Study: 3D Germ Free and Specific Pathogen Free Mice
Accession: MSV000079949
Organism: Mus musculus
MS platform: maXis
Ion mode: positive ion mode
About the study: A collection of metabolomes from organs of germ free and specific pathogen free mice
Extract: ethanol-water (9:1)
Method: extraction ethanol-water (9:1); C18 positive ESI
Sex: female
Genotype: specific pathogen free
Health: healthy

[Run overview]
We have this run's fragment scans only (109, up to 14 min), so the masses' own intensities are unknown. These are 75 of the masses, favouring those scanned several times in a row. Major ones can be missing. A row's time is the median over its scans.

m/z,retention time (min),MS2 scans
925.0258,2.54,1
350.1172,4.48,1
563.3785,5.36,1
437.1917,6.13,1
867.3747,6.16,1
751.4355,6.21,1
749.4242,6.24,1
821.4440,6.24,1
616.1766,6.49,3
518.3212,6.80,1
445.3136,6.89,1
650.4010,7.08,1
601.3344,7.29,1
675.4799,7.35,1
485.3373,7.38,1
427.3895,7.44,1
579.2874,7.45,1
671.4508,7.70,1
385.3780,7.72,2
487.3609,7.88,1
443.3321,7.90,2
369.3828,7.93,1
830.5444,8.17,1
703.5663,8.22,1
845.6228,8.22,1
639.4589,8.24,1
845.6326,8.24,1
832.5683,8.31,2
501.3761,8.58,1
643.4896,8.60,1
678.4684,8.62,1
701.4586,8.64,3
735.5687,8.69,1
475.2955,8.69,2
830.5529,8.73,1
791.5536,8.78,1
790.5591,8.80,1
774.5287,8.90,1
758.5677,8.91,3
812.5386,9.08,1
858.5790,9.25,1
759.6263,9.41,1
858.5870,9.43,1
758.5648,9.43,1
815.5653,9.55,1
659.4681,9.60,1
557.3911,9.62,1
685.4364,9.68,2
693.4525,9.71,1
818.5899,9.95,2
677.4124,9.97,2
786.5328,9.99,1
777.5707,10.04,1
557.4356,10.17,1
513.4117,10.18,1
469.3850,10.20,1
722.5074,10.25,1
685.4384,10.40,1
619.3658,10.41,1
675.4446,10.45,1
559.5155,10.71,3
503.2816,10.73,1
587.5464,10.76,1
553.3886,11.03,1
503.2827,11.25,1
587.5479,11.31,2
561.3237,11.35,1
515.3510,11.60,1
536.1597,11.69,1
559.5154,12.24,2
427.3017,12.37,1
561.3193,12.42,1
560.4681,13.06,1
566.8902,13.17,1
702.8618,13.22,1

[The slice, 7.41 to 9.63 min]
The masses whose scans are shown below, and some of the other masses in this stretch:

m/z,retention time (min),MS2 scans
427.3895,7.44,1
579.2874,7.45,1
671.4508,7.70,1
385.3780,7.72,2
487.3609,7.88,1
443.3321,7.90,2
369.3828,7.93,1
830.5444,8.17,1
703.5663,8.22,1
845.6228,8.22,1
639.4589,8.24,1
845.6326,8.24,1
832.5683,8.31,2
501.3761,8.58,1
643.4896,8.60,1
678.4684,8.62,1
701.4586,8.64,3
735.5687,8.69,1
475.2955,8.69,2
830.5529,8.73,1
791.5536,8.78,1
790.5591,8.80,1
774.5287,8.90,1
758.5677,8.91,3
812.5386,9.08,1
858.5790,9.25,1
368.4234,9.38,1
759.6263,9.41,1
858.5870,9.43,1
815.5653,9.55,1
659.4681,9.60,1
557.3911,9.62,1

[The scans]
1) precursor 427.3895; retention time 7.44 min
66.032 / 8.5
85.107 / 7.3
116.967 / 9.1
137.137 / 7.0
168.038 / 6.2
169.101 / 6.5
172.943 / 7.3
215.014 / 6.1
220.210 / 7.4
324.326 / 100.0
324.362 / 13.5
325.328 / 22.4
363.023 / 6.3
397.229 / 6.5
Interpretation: Likely formula C25H50N2O3 ([M+H]+, ion C25H51N2O3+).
Candidates for C25H50N2O3 [M+H]+, with the chance of each: carboxymethyl-dimethyl-[3-(octadecanoylamino)propyl]azanium, CCCCCCCCCCCCCCCCCC(=O)NCCC[N+](C)(C)CC(=O)[O-] 0.38 | CC(C)CCCCCCCCCCCCCCC(=O)NCCC[N+](C)(C)CC(=O)[O-] 0.07 | other 0.55

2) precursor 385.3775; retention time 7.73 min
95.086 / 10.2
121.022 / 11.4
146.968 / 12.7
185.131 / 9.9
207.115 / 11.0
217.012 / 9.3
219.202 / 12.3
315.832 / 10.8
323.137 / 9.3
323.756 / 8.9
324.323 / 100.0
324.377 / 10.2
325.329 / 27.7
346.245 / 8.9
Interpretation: Tentative composition C23H49N2O2+. A better scan would help confirm this. Much of the strong signal is not assigned to this ion.

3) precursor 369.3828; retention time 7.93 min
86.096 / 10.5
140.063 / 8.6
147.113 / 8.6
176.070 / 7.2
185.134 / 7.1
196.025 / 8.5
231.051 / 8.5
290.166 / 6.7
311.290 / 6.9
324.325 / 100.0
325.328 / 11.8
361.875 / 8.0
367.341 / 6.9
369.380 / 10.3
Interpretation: Mass differences fit C2H7N to 324.325. Likely formula C23H48N2O ([M+H]+, ion C23H49N2O+).
Candidates for C23H48N2O [M+H]+, with the chance of each: Stearamidopropyl dimethylamine, CCCCCCCCCCCCCCCCCC(=O)NCCCN(C)C 0.38 | N-[3-(dimethylamino)propyl]-16-methylheptadecanamide, CC(C)CCCCCCCCCCCCCCC(=O)NCCCN(C)C 0.20 | N-[1-(dimethylamino)propan-2-yl]octadecanamide, CCCCCCCCCCCCCCCCCC(=O)NC(C)CN(C)C 0.04 | other 0.38

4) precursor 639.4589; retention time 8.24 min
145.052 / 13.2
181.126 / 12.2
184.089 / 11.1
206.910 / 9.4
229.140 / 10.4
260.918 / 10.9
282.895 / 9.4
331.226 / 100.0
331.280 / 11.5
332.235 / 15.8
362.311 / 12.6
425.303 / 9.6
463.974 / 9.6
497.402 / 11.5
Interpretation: Tentative composition C38H64NaO6+. A better scan would help confirm this.

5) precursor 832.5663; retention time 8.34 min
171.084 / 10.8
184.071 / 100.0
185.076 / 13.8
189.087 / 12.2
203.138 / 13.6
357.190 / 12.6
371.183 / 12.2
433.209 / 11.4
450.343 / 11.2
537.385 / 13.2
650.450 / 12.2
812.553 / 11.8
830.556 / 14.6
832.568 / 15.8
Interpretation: Tentative composition C44H83NO11P+. A better scan would help confirm this.

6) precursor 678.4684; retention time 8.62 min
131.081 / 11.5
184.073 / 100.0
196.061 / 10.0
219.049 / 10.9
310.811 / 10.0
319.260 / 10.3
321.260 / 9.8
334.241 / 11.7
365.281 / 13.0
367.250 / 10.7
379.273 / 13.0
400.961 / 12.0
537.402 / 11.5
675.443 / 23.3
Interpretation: Tentative composition C35H69NO9P+. A better scan would help confirm this.

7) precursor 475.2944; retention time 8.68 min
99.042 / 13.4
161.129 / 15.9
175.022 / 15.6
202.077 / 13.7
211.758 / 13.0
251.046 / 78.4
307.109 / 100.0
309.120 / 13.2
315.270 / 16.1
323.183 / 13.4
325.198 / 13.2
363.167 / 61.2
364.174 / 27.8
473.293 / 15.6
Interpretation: Tentative composition C28H44O4P+. A better scan would help confirm this. Much of the strong signal is not assigned to this ion.

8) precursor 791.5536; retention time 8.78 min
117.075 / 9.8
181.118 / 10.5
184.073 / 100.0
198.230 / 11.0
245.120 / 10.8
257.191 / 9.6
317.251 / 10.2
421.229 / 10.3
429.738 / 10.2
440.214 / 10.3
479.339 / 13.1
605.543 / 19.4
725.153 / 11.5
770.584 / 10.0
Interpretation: A weak lead: PS 35:2, C41H76NO10P, [M+NH4]+.

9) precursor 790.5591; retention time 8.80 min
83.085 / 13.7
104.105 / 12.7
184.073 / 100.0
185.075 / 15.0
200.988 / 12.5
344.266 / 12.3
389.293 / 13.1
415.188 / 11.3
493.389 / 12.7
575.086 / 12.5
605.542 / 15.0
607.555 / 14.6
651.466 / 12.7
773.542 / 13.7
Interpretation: Tentative composition C42H81NO10P+. Likely class: Glycerophospholipids.

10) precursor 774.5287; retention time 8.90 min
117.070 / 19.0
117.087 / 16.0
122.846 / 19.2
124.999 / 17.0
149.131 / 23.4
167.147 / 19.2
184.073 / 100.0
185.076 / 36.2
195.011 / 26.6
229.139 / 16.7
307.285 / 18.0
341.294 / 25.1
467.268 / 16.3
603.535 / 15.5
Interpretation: A weak lead: PS 35:2, C41H76NO10P, [M+H]+.

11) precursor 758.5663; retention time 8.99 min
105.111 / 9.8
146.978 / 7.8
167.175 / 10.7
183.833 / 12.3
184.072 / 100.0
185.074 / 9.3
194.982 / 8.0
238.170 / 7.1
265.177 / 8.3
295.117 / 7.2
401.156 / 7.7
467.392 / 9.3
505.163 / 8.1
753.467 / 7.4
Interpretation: The ion is C42H81NO8P+. A better scan would help confirm this.

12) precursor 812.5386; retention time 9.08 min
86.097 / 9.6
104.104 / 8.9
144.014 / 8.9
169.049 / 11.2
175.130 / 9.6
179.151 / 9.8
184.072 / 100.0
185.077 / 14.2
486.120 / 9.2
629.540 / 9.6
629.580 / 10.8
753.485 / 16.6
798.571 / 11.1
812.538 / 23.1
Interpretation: The ion is C44H79NO10P+. A better scan would help confirm this.

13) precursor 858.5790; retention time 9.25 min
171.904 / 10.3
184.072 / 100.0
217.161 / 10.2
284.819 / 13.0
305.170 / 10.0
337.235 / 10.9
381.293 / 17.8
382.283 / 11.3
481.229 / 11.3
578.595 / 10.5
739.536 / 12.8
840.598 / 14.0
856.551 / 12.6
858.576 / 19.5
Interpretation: Tentative composition C46H85NO11P+. A better scan would help confirm this.

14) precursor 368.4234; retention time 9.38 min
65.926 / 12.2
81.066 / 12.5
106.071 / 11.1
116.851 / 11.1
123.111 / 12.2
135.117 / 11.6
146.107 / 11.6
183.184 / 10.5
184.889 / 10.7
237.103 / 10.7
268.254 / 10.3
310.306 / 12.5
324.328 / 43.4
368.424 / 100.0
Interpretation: Tentative composition C25H54N+. A better scan would help confirm this. Much of the strong signal is not assigned to this ion.

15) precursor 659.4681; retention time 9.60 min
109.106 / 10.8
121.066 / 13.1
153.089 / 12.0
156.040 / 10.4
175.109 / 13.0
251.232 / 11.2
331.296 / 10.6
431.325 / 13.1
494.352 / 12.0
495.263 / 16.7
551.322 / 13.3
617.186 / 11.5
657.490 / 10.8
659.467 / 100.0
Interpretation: Tentative composition C34H68NaO10+. This ion alone may not settle the call.

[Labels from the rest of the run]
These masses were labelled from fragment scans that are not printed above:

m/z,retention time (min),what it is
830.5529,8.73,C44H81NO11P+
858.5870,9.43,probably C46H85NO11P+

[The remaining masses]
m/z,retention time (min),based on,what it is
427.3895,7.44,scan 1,probably C25H50N2O3 [M+H]+
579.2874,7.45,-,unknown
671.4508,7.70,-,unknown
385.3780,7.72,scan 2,tentatively C23H49N2O2+ (the spectrum may be mixed)
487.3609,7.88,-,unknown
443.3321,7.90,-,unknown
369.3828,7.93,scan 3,probably C23H48N2O [M+H]+
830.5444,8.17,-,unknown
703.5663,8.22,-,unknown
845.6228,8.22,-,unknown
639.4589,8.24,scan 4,tentatively C38H64NaO6+
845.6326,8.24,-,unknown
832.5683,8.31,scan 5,tentatively C44H83NO11P+
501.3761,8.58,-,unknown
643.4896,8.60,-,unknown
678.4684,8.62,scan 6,tentatively C35H69NO9P+
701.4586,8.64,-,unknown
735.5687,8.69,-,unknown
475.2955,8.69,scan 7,tentatively C28H44O4P+ (the spectrum may be mixed)
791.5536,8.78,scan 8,"tentatively PS 35:2, C41H76NO10P [M+NH4]+"
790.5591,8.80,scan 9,tentatively C42H81NO10P+
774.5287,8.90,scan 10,"tentatively PS 35:2, C41H76NO10P [M+H]+"
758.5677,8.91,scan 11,probably C42H81NO8P+
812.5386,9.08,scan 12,probably C44H79NO10P+
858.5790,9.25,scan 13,tentatively C46H85NO11P+
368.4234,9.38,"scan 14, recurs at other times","tentatively C25H54N+ (the spectrum may be mixed) (perhaps background, or a peak's tail)"
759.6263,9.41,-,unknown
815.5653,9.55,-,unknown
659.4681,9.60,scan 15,tentatively C34H68NaO10+
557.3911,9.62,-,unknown